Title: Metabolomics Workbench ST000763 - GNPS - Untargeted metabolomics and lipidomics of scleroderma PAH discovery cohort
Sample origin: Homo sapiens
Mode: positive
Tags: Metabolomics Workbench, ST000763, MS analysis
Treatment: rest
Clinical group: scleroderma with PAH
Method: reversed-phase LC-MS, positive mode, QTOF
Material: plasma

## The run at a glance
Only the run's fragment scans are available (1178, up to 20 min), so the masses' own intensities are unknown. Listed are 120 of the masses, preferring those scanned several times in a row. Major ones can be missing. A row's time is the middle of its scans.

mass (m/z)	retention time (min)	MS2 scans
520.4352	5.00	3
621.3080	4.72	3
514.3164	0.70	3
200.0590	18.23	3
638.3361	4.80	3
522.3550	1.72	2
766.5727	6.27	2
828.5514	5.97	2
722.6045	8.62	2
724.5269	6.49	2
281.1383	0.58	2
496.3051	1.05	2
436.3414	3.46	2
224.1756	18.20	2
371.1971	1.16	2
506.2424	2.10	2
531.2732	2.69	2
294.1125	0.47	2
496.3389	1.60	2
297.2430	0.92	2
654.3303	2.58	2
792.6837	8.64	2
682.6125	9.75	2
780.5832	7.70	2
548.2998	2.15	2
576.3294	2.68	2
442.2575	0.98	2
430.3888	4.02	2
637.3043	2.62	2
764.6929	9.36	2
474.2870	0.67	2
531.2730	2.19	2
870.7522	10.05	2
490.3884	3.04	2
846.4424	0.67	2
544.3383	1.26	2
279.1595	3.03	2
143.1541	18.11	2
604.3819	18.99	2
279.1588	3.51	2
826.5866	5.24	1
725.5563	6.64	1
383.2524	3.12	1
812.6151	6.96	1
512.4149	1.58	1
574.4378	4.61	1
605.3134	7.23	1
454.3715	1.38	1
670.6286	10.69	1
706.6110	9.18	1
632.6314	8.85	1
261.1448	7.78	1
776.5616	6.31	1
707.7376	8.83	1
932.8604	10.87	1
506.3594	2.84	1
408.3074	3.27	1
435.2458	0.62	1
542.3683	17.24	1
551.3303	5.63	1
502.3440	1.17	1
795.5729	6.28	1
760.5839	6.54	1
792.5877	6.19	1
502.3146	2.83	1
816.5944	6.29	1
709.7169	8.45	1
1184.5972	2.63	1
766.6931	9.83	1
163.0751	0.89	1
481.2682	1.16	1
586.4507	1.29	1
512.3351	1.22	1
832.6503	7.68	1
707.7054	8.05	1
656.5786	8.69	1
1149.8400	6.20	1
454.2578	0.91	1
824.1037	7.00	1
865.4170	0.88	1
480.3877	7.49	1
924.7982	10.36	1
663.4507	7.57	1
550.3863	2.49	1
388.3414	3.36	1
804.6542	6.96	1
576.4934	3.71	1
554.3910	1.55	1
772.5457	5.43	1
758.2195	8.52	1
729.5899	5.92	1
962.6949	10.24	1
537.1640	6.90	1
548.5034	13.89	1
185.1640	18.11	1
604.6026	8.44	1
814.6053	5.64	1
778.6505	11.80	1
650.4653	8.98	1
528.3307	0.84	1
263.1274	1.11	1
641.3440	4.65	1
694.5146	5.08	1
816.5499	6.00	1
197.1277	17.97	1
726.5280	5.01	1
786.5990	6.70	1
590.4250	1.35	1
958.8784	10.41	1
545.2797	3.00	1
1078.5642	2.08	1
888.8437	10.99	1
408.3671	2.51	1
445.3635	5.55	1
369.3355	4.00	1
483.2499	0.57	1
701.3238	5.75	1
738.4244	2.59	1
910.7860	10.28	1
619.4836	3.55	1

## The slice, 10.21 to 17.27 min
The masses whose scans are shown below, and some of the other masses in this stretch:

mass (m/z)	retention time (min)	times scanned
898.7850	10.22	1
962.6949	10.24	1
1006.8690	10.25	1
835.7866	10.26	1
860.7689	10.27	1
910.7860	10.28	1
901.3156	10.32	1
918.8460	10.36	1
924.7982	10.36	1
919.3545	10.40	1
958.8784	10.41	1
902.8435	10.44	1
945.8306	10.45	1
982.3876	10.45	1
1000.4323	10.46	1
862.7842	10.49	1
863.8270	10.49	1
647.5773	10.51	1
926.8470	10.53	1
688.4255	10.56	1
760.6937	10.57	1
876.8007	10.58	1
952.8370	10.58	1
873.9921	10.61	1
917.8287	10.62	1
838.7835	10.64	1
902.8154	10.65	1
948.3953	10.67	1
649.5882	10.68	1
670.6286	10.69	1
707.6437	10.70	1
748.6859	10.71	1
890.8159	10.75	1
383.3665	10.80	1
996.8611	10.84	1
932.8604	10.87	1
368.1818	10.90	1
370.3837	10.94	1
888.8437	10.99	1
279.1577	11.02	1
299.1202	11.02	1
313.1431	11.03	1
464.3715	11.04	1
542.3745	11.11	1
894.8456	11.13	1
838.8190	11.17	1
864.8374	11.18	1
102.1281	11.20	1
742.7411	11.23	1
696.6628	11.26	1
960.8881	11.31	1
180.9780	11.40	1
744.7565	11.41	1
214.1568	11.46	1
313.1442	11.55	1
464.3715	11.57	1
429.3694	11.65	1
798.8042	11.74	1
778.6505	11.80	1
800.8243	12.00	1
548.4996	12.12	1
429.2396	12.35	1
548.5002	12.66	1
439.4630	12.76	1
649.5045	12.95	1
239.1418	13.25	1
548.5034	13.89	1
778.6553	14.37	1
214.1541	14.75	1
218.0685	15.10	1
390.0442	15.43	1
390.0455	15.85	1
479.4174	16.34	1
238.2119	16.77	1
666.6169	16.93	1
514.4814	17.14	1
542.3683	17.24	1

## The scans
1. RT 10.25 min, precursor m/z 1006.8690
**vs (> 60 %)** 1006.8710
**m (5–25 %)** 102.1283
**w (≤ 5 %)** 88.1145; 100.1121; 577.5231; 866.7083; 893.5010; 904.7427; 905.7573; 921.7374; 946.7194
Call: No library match. No confident formula. By mass alone: 102.1283 C6H16N+, 100.1121 C6H14N+.

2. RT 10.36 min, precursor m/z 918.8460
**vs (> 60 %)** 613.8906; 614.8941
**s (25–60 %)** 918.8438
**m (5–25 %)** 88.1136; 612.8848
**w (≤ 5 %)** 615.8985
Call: Best ion formula, uncertain: C58H112NO6+. A better scan would help confirm this. Much of the strong signal is not assigned to this ion.

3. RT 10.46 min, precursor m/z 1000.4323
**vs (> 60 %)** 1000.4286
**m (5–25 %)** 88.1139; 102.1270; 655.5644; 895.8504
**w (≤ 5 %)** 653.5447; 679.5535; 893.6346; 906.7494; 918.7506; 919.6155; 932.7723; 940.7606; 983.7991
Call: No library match. No confident formula. By mass alone: 102.1270 C6H16N+.

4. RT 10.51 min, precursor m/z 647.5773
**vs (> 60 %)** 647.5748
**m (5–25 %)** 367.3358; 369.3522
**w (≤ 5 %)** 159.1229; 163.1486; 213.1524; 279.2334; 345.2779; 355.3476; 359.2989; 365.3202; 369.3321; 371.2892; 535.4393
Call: Best ion formula, uncertain: C45H75O2+. (p = 0.59).
Assigned peaks: 647.5748 C45H75O2+ (precursor) | 369.3522 C27H45+ | 367.3358 C27H43+ | 365.3202 C27H41+ | 345.2779 C23H37O2+ | 279.2334 C18H31O2+ | 163.1486 C12H19+

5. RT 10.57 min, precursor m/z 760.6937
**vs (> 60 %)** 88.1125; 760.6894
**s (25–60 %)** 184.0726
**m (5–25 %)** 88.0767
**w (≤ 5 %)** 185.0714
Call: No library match. No confident formula. By mass alone: 88.1125 C5H14N+, 88.0767 C4H10NO+.

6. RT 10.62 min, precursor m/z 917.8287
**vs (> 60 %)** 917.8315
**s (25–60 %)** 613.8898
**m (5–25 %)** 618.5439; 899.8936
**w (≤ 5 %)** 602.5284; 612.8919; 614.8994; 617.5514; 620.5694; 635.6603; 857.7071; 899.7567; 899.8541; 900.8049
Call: Best ion formula, uncertain: C57H109N2O6+. This ion alone may not settle the call.

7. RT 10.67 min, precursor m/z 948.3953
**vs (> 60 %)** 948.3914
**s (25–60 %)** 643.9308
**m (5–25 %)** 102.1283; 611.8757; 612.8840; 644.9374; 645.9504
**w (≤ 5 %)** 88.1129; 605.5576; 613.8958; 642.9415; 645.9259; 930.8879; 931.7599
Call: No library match. No confident formula. By mass alone: 102.1283 C6H16N+, 88.1129 C5H14N+.

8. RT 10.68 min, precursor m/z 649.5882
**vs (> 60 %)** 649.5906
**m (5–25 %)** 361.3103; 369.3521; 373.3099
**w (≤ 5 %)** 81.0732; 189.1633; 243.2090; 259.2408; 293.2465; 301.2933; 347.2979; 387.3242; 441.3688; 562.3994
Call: Tentatively the lipid CE 18:2 (C45H76O2, [M+H]+). (p = 0.57).
Assigned peaks: 649.5906 C45H77O2+ (precursor) | 387.3242 C26H43O2+ | 373.3099 C25H41O2+ | 369.3521 C27H45+ | 361.3103 C24H41O2+ | 259.2408 C19H31+

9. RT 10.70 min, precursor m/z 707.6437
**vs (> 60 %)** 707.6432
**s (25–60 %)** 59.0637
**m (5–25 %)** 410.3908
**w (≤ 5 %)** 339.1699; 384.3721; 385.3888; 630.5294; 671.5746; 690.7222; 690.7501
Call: Best ion formula, uncertain: C47H83N2O2+. This ion alone may not settle the call.

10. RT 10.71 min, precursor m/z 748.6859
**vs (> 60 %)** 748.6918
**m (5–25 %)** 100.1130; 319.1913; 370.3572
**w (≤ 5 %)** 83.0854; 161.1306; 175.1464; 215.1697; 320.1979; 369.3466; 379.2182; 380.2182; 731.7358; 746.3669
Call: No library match. No confident formula. By mass alone: 100.1130 C6H14N+, 83.0854 C6H11+.

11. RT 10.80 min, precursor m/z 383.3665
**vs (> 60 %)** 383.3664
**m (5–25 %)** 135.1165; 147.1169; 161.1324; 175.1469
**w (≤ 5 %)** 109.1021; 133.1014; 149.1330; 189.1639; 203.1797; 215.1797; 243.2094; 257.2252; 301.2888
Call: Composition C28H47+; not identified further. (p = 1.00).
Assigned peaks: 383.3664 C28H47+ (precursor) | 301.2888 C22H37+ | 257.2252 C19H29+ | 243.2094 C18H27+ | 215.1797 C16H23+ | 203.1797 C15H23+ | 189.1639 C14H21+ | 161.1324 C12H17+ | 149.1330 C11H17+ | 147.1169 C11H15+ | 135.1165 C10H15+ | 133.1014 C10H13+ | 109.1021 C8H13+

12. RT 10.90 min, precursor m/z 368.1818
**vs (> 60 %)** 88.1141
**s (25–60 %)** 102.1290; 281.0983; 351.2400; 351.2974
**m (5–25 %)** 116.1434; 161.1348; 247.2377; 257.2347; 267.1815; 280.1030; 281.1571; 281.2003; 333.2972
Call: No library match. No confident formula. By mass alone: 116.1434 C7H18N+.

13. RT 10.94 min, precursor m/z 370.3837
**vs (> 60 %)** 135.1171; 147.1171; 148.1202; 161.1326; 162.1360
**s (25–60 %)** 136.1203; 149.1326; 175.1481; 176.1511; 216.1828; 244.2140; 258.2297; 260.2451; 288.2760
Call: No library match. No confident formula. By mass alone: 161.1326 C12H17+, 149.1326 C11H17+, 147.1171 C11H15+, 135.1171 C10H15+.

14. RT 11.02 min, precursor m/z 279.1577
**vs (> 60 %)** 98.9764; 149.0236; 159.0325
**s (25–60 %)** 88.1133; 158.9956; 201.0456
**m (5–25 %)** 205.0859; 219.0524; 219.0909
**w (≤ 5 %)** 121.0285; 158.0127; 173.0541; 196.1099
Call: Likely calcium adduct ion: CaC10H27N2O4+. (p = 0.73)

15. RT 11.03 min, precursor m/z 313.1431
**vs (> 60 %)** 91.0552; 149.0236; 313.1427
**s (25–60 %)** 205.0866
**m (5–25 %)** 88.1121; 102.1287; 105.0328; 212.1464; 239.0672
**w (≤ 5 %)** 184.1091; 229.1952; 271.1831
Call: [M+H]+ of C19H20O4; probably Benzyl butyl phthalate, CCCCOC(=O)c1ccccc1C(=O)OCc1ccccc1 or a near isomer. (p = 0.80). Likely class: Benzene and substituted derivatives.
Chance of each structure for C19H20O4 [M+H]+: 0.44 Benzyl butyl phthalate, CCCCOC(=O)c1ccccc1C(=O)OCc1ccccc1 | 0.56 other
Assigned peaks: 313.1427 C19H21O4+ (precursor) | 205.0866 C12H13O3+ | 149.0236 C8H5O3+ | 105.0328 C7H5O+ | 91.0552 C7H7+

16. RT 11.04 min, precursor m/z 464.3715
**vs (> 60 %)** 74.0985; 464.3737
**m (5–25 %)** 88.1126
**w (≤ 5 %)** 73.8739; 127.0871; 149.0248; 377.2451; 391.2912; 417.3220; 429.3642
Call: Best ion formula, uncertain: C28H50NO4+. A better scan would help confirm this.

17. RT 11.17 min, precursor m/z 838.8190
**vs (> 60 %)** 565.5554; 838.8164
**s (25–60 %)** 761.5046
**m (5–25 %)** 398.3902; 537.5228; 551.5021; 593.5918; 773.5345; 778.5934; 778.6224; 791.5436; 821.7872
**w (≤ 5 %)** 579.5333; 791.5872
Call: Composition C53H108NO5+; not identified further. A better scan would help confirm this.

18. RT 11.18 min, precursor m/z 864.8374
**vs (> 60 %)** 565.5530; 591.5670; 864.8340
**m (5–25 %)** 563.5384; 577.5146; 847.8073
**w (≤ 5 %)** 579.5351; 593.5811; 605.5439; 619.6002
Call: Composition C55H110NO5+; not identified further. (p = 0.99). Likely class: Glycerolipids.
Assigned peaks: 864.8340 C55H110NO5+ (precursor) | 847.8073 C55H107O5+ | 619.6002 C41H79O3+ | 565.5530 C37H73O3+ | 563.5384 C37H71O3+

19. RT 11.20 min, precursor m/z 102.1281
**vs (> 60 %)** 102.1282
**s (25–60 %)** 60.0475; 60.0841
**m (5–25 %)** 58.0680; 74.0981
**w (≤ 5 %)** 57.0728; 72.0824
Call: Best ion formula, uncertain: C6H16N+. Much of the strong signal is not assigned to this ion.

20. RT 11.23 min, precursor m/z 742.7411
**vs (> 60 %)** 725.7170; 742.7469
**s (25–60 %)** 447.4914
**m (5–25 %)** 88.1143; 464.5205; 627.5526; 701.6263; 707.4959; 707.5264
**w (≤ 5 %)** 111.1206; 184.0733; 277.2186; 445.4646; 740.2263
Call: Best ion formula, uncertain: C50H96NO2+. (p = 0.78).
Assigned peaks: 742.7469 C50H96NO2+ (precursor) | 725.7170 C50H93O2+ | 464.5205 C32H66N+ | 447.4914 C32H63+

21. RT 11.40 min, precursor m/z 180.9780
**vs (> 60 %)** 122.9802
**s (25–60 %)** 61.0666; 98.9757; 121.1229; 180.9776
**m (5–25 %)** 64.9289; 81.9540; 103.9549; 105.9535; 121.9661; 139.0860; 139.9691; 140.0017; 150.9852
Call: Likely inorganic or metal-containing ion. (p = 0.80)

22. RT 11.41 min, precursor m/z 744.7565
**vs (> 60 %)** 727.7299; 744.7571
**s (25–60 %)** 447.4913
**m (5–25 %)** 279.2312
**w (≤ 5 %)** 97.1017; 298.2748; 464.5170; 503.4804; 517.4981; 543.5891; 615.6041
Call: Ion C50H98NO2+, likely [M+NH4]+ of C50H94O2; structure open. (p = 0.81).
Chance of each structure for C50H94O2 [M+NH4]+: 0.28 dotriacontyl (9Z,12Z,15Z)-octadeca-9,12,15-trienoate, CCC=CCC=CCC=CCCCCCCCC(=O)OCCCCCCCCCCCCCCCCCCCCCCCCCCCCCCCC | 0.08 CCC=CCC=CCC=CCCCCCCCC(=O)OCCCCCCCCCCCCCCCCCCCCCCCCCCCCC(C)CC | 0.07 CCC=CCC=CCC=CCCCCCCCC(=O)OCCCCCCCCCCCCCCCCCCCCCCCCCCCCCC(C)C | 0.57 other
Assigned peaks: 744.7571 C50H98NO2+ (precursor) | 727.7299 C50H95O2+ | 615.6041 C42H79O2+ | 464.5170 C32H66N+ | 447.4913 C32H63+ | 279.2312 C18H31O2+

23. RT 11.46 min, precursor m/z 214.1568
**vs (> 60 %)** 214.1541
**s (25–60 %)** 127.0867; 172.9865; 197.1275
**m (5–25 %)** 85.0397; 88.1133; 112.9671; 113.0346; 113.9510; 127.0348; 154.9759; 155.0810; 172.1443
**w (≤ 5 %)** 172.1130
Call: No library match. No confident formula. By mass alone: 113.0346 C4H5N2O2+, 85.0397 C3H5N2O+.

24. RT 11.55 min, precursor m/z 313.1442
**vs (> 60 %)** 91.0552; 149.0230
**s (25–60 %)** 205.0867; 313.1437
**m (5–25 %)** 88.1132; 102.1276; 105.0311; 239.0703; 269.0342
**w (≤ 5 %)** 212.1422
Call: [M+H]+ of C19H20O4; probably Benzyl butyl phthalate, CCCCOC(=O)c1ccccc1C(=O)OCc1ccccc1 or a near isomer. (p = 0.79). Likely class: Benzene and substituted derivatives.
Chance of each structure for C19H20O4 [M+H]+: 0.44 Benzyl butyl phthalate, CCCCOC(=O)c1ccccc1C(=O)OCc1ccccc1 | 0.56 other
Assigned peaks: 313.1437 C19H21O4+ (precursor) | 239.0703 C15H11O3+ | 205.0867 C12H13O3+ | 149.0230 C8H5O3+ | 91.0552 C7H7+

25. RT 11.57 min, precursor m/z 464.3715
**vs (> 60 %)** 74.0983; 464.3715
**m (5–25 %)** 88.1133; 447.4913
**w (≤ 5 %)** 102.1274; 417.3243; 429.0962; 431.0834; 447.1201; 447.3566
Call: Best ion formula, uncertain: C28H50NO4+. A better scan would help confirm this.

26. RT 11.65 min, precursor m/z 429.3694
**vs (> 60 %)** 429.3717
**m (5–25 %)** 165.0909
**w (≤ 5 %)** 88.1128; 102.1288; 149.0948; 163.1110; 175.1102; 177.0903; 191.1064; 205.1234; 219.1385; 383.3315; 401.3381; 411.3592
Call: Best ion formula, uncertain: C29H49O2+. A better scan would help confirm this. (p = 0.84).
Assigned peaks: 429.3717 C29H49O2+ (precursor) | 383.3315 C27H43O+ | 219.1385 C14H19O2+ | 205.1234 C13H17O2+ | 191.1064 C12H15O2+ | 177.0903 C11H13O2+ | 165.0909 C10H13O2+ | 163.1110 C11H15O+

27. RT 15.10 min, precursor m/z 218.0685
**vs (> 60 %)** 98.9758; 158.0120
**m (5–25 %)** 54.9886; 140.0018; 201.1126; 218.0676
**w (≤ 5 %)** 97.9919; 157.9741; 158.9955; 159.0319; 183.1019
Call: Likely calcium adduct ion: CaC7H16NO4+. (p = 0.62)

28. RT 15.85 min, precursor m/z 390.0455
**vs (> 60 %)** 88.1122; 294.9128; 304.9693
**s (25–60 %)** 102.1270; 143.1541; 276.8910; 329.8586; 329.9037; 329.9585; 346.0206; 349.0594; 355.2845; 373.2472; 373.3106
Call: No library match. No confident formula. By mass alone: 143.1541 C8H19N2+, 102.1270 C6H16N+, 88.1122 C5H14N+.

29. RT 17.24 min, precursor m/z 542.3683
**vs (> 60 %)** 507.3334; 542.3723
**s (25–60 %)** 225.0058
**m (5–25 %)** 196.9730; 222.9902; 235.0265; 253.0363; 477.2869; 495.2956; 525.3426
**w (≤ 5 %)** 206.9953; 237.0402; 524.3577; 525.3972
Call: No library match. No confident formula. Losses from the precursor: NH3 to 525.3426, H2O + NH3 to 507.3334.

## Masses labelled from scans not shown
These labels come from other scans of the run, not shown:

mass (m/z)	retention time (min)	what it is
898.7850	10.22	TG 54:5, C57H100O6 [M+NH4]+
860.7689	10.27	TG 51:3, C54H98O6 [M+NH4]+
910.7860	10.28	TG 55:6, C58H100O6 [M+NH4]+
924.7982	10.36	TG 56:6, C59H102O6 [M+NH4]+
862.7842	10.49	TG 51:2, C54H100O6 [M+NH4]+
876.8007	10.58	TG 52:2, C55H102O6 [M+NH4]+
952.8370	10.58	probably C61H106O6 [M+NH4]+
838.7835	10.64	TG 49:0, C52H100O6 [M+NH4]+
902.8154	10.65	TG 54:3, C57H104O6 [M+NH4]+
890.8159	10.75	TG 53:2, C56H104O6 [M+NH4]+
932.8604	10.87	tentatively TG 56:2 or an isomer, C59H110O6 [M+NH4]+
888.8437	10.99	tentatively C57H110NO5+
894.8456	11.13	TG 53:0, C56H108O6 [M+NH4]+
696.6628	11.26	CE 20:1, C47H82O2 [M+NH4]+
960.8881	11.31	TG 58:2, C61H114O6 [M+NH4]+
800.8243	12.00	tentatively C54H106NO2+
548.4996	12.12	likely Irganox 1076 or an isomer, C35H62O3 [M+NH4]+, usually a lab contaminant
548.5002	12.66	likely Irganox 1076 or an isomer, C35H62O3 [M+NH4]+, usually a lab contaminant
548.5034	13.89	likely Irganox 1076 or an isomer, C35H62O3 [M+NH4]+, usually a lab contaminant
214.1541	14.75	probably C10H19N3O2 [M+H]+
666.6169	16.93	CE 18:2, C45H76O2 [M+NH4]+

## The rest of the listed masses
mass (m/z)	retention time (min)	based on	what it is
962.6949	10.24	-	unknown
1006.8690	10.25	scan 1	unknown
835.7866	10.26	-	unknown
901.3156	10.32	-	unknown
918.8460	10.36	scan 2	tentatively C58H112NO6+ (the spectrum may be mixed)
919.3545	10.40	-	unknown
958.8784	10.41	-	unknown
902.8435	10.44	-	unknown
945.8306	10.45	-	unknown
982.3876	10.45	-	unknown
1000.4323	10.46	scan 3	unknown
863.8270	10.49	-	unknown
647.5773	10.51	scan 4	tentatively C45H75O2+
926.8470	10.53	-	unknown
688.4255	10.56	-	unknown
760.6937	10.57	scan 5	unknown
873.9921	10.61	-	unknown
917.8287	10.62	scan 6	tentatively C57H109N2O6+
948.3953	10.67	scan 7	unknown
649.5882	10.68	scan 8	tentatively CE 18:2, C45H76O2 [M+H]+
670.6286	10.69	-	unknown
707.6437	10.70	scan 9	tentatively C47H83N2O2+
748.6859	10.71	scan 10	unknown
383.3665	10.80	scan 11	C28H47+
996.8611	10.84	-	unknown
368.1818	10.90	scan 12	unknown
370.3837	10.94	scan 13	unknown
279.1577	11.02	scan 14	probably a calcium adduct ion
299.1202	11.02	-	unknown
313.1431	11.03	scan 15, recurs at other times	likely Benzyl butyl phthalate or an isomer, C19H20O4 [M+H]+, usually a lab contaminant (perhaps background, or a peak's tail)
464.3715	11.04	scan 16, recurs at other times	tentatively C28H50NO4+ (perhaps background, or a peak's tail)
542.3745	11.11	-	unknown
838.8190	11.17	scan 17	probably C53H108NO5+
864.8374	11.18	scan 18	C55H110NO5+
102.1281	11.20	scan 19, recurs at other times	tentatively C6H16N+ (the spectrum may be mixed) (perhaps background, or a peak's tail)
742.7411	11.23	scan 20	tentatively C50H96NO2+
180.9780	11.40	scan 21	probably an inorganic or metal-containing ion
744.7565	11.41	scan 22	probably C50H94O2 [M+NH4]+
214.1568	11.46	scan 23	unknown
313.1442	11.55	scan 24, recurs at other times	likely Benzyl butyl phthalate or an isomer, C19H20O4 [M+H]+, usually a lab contaminant (perhaps background, or a peak's tail)
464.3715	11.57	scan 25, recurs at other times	tentatively C28H50NO4+ (perhaps background, or a peak's tail)
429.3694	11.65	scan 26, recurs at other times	tentatively C29H49O2+ (perhaps background, or a peak's tail)
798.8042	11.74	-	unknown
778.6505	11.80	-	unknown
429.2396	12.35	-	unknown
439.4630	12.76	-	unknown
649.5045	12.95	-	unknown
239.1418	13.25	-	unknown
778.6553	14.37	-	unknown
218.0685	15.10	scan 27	probably a calcium adduct ion
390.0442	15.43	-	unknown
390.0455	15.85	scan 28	unknown
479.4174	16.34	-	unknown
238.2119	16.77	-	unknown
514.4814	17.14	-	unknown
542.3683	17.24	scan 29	unknown